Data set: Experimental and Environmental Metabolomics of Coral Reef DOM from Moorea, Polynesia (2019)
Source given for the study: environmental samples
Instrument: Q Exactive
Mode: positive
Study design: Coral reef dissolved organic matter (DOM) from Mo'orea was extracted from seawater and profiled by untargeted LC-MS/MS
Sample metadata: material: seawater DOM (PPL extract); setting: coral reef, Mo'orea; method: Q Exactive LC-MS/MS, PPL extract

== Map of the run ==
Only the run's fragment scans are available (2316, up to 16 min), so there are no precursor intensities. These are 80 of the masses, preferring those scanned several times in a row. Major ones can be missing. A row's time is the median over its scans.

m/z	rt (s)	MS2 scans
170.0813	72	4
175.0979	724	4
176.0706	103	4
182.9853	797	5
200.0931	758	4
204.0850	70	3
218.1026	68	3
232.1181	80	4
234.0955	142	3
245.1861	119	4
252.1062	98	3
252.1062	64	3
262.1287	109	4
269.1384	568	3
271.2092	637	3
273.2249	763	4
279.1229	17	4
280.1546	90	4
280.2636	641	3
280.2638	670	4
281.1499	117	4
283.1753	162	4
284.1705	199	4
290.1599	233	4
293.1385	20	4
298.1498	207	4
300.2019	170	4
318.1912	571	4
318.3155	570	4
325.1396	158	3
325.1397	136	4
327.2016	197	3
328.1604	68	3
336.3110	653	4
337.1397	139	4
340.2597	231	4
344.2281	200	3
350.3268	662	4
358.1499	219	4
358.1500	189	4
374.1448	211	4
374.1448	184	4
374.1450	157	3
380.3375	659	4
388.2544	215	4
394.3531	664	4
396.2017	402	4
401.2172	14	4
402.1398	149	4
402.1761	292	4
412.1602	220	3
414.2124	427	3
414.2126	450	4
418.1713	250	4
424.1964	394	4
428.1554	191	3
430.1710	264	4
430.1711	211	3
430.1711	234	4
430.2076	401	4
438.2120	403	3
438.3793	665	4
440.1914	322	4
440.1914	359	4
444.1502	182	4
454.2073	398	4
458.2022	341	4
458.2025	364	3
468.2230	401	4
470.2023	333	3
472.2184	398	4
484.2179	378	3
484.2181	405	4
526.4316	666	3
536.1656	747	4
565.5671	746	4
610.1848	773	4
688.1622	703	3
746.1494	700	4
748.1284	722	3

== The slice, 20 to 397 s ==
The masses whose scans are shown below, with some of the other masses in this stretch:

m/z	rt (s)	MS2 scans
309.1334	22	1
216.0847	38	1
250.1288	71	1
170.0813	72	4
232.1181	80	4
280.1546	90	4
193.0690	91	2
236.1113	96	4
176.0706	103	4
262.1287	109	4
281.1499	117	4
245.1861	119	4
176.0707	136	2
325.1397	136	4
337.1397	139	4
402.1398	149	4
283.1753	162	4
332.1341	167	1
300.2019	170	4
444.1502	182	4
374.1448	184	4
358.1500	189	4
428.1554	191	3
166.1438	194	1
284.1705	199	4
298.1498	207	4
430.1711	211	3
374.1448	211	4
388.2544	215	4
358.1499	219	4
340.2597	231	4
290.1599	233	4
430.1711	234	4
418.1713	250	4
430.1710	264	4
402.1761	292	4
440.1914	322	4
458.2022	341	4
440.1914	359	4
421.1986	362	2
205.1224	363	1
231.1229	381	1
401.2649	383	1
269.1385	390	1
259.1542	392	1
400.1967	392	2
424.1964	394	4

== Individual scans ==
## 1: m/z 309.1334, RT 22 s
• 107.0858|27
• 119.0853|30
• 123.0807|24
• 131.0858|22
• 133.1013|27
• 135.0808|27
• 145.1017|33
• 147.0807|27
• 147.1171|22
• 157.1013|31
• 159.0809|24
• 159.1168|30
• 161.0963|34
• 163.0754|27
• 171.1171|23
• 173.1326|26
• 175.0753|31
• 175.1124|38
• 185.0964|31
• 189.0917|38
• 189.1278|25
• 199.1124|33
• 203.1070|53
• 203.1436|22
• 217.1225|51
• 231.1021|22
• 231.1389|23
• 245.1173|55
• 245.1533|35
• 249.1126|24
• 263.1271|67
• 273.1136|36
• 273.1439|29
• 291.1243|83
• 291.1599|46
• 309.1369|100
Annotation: Precursor loses CH2O2 to 263.1271, CH2O2 + H2O to 245.1173, C6H10O4 to 163.0754, C6H10O5 to 147.0807. Fragments with one fitting formula: 173.1326 C13H17+, 171.1171 C13H15+, 159.1168 C12H15+, 157.1013 C12H13+, 147.1171 C11H15+, 145.1017 C11H13+, 135.0808 C9H11O+, 133.1013 C10H13+, 131.0858 C10H11+, 123.0807 C8H11O+, 119.0853 C9H11+, 107.0858 C8H11+.

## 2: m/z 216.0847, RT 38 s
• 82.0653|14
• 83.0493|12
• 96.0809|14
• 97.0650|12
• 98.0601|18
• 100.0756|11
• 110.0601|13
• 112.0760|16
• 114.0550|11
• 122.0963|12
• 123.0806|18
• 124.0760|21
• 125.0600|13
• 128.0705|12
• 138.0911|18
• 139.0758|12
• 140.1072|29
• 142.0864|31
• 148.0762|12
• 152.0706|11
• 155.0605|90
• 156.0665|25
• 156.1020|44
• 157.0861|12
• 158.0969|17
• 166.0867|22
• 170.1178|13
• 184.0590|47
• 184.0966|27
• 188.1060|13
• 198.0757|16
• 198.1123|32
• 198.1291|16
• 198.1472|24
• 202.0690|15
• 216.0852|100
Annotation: Tentative composition C7H15NNaO5+. A better scan would help confirm this.

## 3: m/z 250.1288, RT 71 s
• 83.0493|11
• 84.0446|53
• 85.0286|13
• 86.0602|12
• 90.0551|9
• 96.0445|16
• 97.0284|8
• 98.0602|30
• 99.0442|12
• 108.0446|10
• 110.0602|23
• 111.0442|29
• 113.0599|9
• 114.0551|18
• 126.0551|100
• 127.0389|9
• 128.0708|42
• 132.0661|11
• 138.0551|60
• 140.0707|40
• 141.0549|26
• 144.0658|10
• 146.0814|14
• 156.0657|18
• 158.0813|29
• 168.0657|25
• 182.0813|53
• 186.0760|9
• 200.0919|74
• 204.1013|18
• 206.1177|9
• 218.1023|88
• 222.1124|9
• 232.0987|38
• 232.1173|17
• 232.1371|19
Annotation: Ion C10H20NO6+, likely [M+H]+ of C10H19NO6; structure open. Estimated probability 0.92. Class: Organooxygen compounds.
Annotated peaks:
- 232.1173 C10H18NO5+ loss of H2O
- 218.1023 C9H16NO5+ loss of CH4O
- 200.0919 C9H14NO4+
- 186.0760 C8H12NO4+
- 182.0813 C9H12NO3+
- 168.0657 C8H10NO3+
- 158.0813 C7H12NO3+ loss of C3H8O3
- 156.0657 C7H10NO3+
- 146.0814 C6H12NO3+
- 144.0658 C6H10NO3+
- 141.0549 C7H9O3+
- 140.0707 C7H10NO2+
- 138.0551 C7H8NO2+
- 132.0661 C5H10NO3+
- 128.0708 C6H10NO2+
- 127.0389 C6H7O3+
- 126.0551 C6H8NO2+
- 114.0551 C5H8NO2+
- 113.0599 C6H9O2+
- 111.0442 C6H7O2+
- 110.0602 C6H8NO+
- 108.0446 C6H6NO+
- 99.0442 C5H7O2+
- 98.0602 C5H8NO+
- 97.0284 C5H5O2+
- 96.0445 C5H6NO+
- 90.0551 C3H8NO2+
- 86.0602 C4H8NO+
- 85.0286 C4H5O2+
- 84.0446 C4H6NO+
- 83.0493 C5H7O+

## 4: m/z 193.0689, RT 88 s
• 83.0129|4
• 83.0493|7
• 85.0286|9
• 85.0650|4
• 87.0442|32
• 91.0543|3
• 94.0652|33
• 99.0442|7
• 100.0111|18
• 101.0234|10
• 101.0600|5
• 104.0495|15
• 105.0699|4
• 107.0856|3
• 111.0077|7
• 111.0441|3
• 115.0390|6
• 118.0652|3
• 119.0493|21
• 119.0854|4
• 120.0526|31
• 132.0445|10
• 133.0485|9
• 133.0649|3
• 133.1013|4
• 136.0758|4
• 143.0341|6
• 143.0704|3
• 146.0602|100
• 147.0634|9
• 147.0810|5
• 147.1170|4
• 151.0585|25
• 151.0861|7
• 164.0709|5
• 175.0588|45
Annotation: Ion C10H10NO3+, likely [M+H]+ of C10H9NO3; structure open. The selected precursor is its M+1 isotope peak. Estimated probability 0.78.

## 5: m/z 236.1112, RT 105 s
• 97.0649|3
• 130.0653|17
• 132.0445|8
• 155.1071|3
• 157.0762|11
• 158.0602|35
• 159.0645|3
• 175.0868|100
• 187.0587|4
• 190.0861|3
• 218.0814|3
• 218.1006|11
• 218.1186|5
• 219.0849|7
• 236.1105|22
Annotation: Precursor loses H2O to 218.1006. Fragments with one fitting formula: 130.0653 C9H8N+. Often a marker: 130.0653 (indole methylene); isomers are possible.

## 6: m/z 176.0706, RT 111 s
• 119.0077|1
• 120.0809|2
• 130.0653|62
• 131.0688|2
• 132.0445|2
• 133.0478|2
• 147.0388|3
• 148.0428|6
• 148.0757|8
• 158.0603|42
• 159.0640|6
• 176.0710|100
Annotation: Ion C10H10NO2+, likely [M+H]+ of C10H9NO2; structure open. Estimated probability 0.94.
Annotated peaks:
- 176.0710 precursor
- 158.0603 C10H8NO+ loss of H2O
- 148.0757 C9H10NO+ loss of CO
- 130.0653 C9H8N+ loss of CH2O2

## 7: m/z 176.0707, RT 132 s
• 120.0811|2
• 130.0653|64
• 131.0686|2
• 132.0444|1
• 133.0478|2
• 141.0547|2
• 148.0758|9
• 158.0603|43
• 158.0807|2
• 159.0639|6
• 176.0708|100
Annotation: Ion C10H10NO2+, likely [M+H]+ of C10H9NO2; structure open. Estimated probability 0.94.
Annotated peaks:
- 176.0708 precursor
- 158.0603 C10H8NO+ loss of H2O
- 148.0758 C9H10NO+ loss of CO
- 130.0653 C9H8N+ loss of CH2O2

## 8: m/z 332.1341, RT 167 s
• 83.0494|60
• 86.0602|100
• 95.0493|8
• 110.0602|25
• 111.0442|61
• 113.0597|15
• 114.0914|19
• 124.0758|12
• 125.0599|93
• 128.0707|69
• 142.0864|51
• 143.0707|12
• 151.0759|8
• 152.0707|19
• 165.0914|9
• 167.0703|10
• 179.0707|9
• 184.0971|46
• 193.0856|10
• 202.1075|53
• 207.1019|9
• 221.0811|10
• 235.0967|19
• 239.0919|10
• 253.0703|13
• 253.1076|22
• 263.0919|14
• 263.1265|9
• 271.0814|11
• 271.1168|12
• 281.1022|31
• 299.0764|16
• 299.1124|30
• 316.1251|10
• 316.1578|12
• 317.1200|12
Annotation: Tentative composition C14H22NO8+. Estimated probability 0.84.
Annotated peaks:
- 271.1168 C13H19O6+ loss of CH3NO2
- 271.0814 C12H15O7+ loss of C2H7NO
- 253.1076 C13H17O5+ loss of CH5NO3
- 253.0703 C12H13O6+
- 239.0919 C12H15O5+ loss of C2H7NO3
- 235.0967 C13H15O4+
- 221.0811 C12H13O4+
- 207.1019 C12H15O3+
- 202.1075 C9H16NO4+
- 193.0856 C11H13O3+
- 184.0971 C9H14NO3+
- 179.0707 C10H11O3+
- 167.0703 C9H11O3+
- 165.0914 C10H13O2+
- 152.0707 C8H10NO2+
- 151.0759 C9H11O2+
- 143.0707 C7H11O3+
- 142.0864 C7H12NO2+
- 128.0707 C6H10NO2+
- 125.0599 C7H9O2+
- 124.0758 C7H10NO+
- 114.0914 C6H12NO+
- 113.0597 C6H9O2+
- 111.0442 C6H7O2+
- 110.0602 C6H8NO+
- 95.0493 C6H7O+
- 86.0602 C4H8NO+
- 83.0494 C5H7O+

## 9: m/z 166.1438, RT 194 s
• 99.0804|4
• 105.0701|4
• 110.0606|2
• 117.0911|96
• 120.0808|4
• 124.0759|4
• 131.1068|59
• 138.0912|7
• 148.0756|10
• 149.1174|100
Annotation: Ion C7H20NO3+, likely [M+NH4]+ of C7H16O3; structure open. Estimated probability 0.95.
Annotated peaks:
- 149.1174 C7H17O3+ loss of NH3
- 131.1068 C7H15O2+ loss of H2O + NH3
- 117.0911 C6H13O2+

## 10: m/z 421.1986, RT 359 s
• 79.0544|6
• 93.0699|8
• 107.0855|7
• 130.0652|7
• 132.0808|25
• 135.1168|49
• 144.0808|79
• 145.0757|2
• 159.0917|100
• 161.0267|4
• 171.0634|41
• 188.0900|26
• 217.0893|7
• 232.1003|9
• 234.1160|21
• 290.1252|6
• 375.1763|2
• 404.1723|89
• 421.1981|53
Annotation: Precursor loses NH3 to 404.1723. Formula candidates: C22H25N6O3+ 0.52. The first would be C22H24N6O3 as [M+H]+. Assuming C22H25N6O3+: peaks explained: 404.1723 C22H22N5O3+, 290.1252 C13H16N5O3+, 159.0917 C10H11N2+, 144.0808 C10H10N+, 135.1168 C10H15+, 132.0808 C9H10N+, 130.0652 C9H8N+, 107.0855 C8H11+, 93.0699 C7H9+, 79.0544 C6H7+.

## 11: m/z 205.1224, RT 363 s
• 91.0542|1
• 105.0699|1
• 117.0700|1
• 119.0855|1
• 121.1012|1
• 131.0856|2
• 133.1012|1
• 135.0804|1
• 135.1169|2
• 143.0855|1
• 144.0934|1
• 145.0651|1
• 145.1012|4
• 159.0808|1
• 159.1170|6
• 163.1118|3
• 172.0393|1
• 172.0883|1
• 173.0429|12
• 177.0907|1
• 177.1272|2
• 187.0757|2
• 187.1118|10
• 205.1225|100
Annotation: Composition C13H17O2+; not identified further. Estimated probability 1.00.
Annotated peaks:
- 205.1225 precursor
- 187.1118 C13H15O+ loss of H2O
- 177.1272 C12H17O+ loss of CO
- 177.0907 C11H13O2+ loss of C2H4
- 163.1118 C11H15O+ loss of C2H2O
- 159.1170 C12H15+ loss of CH2O2
- 159.0808 C11H11O+ loss of C2H6O
- 145.1012 C11H13+ loss of C2H4O2
- 145.0651 C10H9O+ loss of C3H8O
- 143.0855 C11H11+ loss of C2H6O2
- 135.1169 C10H15+ loss of C3H2O2
- 135.0804 C9H11O+ loss of C4H6O
- 133.1012 C10H13+ loss of C3H4O2
- 131.0856 C10H11+ loss of C3H6O2
- 121.1012 C9H13+ loss of C4H4O2
- 119.0855 C9H11+ loss of C4H6O2
- 117.0700 C9H9+ loss of C4H8O2
- 105.0699 C8H9+
- 91.0542 C7H7+

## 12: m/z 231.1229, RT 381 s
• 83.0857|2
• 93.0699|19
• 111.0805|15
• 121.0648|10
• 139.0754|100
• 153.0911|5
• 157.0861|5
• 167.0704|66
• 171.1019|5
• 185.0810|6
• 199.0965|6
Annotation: Ion C11H19O5+, likely [M+H]+ of C11H18O5; structure open. Estimated probability 0.99.
Chance of each structure for C11H18O5 [M+H]+:
- dimethyl 4-oxononanedioate, COC(=O)CCCCC(=O)CCC(=O)OC, p=0.18
- something else, p=0.82
Annotated peaks:
- 199.0965 C10H15O4+ loss of CH4O
- 185.0810 C9H13O4+ loss of C2H6O
- 171.1019 C9H15O3+ loss of C2H4O2
- 167.0704 C9H11O3+
- 157.0861 C8H13O3+ loss of C3H6O2
- 153.0911 C9H13O2+ loss of C2H6O3
- 139.0754 C8H11O2+ loss of C3H8O3
- 121.0648 C8H9O+
- 111.0805 C7H11O+
- 93.0699 C7H9+

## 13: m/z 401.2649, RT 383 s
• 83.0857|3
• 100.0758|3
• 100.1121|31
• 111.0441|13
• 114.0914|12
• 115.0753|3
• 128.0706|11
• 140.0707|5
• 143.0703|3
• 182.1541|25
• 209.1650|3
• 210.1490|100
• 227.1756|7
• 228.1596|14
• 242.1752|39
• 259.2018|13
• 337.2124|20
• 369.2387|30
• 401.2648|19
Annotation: Ion C20H37N2O6+, likely [M+H]+ of C20H36N2O6; structure open. Estimated probability 1.00. Class: Fatty Acyls.
Chance of each structure for C20H36N2O6 [M+H]+:
- COC(=O)CCCCC(=O)NCCCCCCNC(=O)CCCCC(=O)OC, p=0.24
- O=C(O)CCCCCC(=O)NCCCCCCNC(=O)CCCCCC(=O)O, p=0.03
- something else, p=0.73
Annotated peaks:
- 401.2648 precursor
- 369.2387 C19H33N2O5+ loss of CH4O
- 337.2124 C18H29N2O4+
- 259.2018 C13H27N2O3+
- 242.1752 C13H24NO3+
- 228.1596 C12H22NO3+
- 227.1756 C12H23N2O2+
- 210.1490 C12H20NO2+
- 182.1541 C11H20NO+
- 140.0707 C7H10NO2+
- 128.0706 C6H10NO2+
- 114.0914 C6H12NO+
- 111.0441 C6H7O2+
- 100.1121 C6H14N+

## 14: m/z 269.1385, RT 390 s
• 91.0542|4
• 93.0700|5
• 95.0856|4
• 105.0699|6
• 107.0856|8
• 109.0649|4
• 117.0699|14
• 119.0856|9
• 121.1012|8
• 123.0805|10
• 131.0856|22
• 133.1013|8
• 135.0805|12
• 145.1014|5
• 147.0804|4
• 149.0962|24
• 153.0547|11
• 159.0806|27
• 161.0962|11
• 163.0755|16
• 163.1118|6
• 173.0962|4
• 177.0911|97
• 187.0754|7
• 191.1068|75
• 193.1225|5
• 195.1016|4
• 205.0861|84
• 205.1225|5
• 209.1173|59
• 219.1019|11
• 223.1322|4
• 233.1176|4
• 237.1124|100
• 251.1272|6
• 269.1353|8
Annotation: Ion C14H21O5+, likely [M+H]+ of C14H20O5; structure open. Estimated probability 0.98.
Annotated peaks:
- 251.1272 C14H19O4+ loss of H2O
- 237.1124 C13H17O4+ loss of CH4O
- 233.1176 C14H17O3+ loss of 2 H2O
- 223.1322 C13H19O3+ loss of CH2O2
- 219.1019 C13H15O3+
- 209.1173 C12H17O3+ loss of C2H4O2
- 205.1225 C13H17O2+ loss of CH2O2 + H2O
- 205.0861 C12H13O3+
- 195.1016 C11H15O3+ loss of C3H6O2
- 193.1225 C12H17O2+ loss of C2H4O3
- 191.1068 C12H15O2+ loss of C2H6O3
- 187.0754 C12H11O2+
- 177.0911 C11H13O2+ loss of C3H8O3
- 173.0962 C12H13O+
- 163.1118 C11H15O+
- 163.0755 C10H11O2+
- 161.0962 C11H13O+
- 159.0806 C11H11O+
- 153.0547 C8H9O3+
- 149.0962 C10H13O+
- 145.1014 C11H13+
- 135.0805 C9H11O+
- 133.1013 C10H13+
- 131.0856 C10H11+
- 123.0805 C8H11O+
- 121.1012 C9H13+
- 119.0856 C9H11+
- 117.0699 C9H9+
- 109.0649 C7H9O+
- 107.0856 C8H11+
- 105.0699 C8H9+
- 95.0856 C7H11+
- 93.0700 C7H9+
- 91.0542 C7H7+

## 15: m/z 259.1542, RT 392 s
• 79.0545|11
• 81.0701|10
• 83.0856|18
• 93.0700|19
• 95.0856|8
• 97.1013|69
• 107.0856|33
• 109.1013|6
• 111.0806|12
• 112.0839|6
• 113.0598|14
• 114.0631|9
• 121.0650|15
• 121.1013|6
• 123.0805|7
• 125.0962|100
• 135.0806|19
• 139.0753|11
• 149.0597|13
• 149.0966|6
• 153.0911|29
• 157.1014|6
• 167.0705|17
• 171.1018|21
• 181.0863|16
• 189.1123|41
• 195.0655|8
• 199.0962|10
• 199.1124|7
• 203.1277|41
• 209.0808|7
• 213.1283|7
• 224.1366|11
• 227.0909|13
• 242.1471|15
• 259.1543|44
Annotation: Composition C13H23O5+; not identified further. Estimated probability 1.00.
Annotated peaks:
- 259.1543 precursor
- 203.1277 C10H19O4+ loss of C3H4O
- 199.0962 C10H15O4+ loss of C3H8O
- 189.1123 C9H17O4+ loss of C4H6O
- 181.0863 C10H13O3+
- 171.1018 C9H15O3+ loss of C4H8O2
- 157.1014 C12H13+
- 153.0911 C9H13O2+
- 149.0966 C10H13O+
- 139.0753 C8H11O2+
- 135.0806 C9H11O+
- 125.0962 C8H13O+
- 123.0805 C8H11O+
- 121.1013 C9H13+
- 121.0650 C8H9O+
- 113.0598 C6H9O2+
- 111.0806 C7H11O+
- 109.1013 C8H13+
- 107.0856 C8H11+
- 97.1013 C7H13+
- 95.0856 C7H11+
- 93.0700 C7H9+
- 83.0856 C6H11+
- 81.0701 C6H9+
- 79.0545 C6H7+

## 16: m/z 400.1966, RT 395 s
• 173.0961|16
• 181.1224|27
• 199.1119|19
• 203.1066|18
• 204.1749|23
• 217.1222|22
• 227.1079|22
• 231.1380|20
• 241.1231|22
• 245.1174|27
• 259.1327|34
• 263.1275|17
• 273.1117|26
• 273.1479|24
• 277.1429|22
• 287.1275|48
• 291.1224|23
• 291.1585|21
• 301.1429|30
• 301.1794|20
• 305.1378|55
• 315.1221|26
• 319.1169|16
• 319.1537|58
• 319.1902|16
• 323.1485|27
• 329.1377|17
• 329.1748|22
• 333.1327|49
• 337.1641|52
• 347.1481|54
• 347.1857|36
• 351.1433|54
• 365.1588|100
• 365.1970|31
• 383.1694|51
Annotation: Composition C19H30NO8+; not identified further. Estimated probability 1.00.
Annotated peaks:
- 383.1694 C19H27O8+ loss of NH3
- 365.1588 C19H25O7+ loss of H2O + NH3
- 351.1433 C18H23O7+
- 347.1481 C19H23O6+ loss of 2 H2O + NH3
- 337.1641 C18H25O6+ loss of CH5NO2
- 333.1327 C18H21O6+
- 329.1377 C19H21O5+
- 323.1485 C17H23O6+ loss of C2H7NO2
- 319.1537 C18H23O5+
- 319.1169 C17H19O6+
- 315.1221 C18H19O5+
- 305.1378 C17H21O5+
- 301.1429 C18H21O4+
- 291.1585 C17H23O4+
- 291.1224 C16H19O5+
- 287.1275 C17H19O4+
- 277.1429 C16H21O4+
- 273.1479 C17H21O3+
- 273.1117 C16H17O4+
- 263.1275 C15H19O4+
- 259.1327 C16H19O3+
- 241.1231 C16H17O2+
- 231.1380 C15H19O2+
- 217.1222 C14H17O2+
- 204.1749 C14H22N+
- 203.1066 C13H15O2+
- 199.1119 C14H15O+
- 181.1224 C11H17O2+
- 173.0961 C12H13O+

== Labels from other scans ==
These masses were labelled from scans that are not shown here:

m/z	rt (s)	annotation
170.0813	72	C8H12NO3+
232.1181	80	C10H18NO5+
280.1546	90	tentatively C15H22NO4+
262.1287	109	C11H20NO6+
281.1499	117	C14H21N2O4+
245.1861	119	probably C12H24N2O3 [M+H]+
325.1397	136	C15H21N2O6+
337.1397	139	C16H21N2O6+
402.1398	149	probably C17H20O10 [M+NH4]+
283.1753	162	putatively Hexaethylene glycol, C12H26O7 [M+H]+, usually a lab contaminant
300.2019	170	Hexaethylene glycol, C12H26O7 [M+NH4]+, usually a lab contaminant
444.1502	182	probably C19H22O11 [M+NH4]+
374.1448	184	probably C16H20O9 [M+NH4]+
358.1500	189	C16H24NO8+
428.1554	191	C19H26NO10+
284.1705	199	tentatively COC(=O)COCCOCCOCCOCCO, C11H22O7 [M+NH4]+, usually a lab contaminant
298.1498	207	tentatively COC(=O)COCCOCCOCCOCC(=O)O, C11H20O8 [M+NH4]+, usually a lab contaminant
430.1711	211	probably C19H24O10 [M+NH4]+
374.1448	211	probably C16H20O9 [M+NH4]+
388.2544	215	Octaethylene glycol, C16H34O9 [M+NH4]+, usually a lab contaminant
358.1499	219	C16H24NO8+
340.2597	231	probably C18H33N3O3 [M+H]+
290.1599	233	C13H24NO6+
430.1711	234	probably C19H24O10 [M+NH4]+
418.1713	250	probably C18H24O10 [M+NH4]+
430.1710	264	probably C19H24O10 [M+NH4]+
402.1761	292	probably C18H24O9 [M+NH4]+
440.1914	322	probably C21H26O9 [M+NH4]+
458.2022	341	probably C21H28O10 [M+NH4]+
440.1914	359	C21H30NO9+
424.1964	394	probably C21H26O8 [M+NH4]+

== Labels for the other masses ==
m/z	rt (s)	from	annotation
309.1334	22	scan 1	no label
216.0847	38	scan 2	tentatively C7H15NNaO5+
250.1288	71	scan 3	probably C10H19NO6 [M+H]+
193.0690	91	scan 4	perhaps an isotope peak of C10H10NO3+
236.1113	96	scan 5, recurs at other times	no label (perhaps background, or a peak's tail)
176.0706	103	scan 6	probably C10H9NO2 [M+H]+
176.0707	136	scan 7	probably C10H9NO2 [M+H]+
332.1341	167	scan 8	tentatively C14H22NO8+
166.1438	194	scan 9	probably C7H16O3 [M+NH4]+
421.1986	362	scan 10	no label
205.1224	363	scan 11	C13H17O2+
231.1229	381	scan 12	probably C11H18O5 [M+H]+
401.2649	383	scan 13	probably C20H36N2O6 [M+H]+
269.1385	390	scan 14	probably C14H20O5 [M+H]+
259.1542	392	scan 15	C13H23O5+
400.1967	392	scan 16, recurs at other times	C19H30NO8+ (perhaps background, or a peak's tail)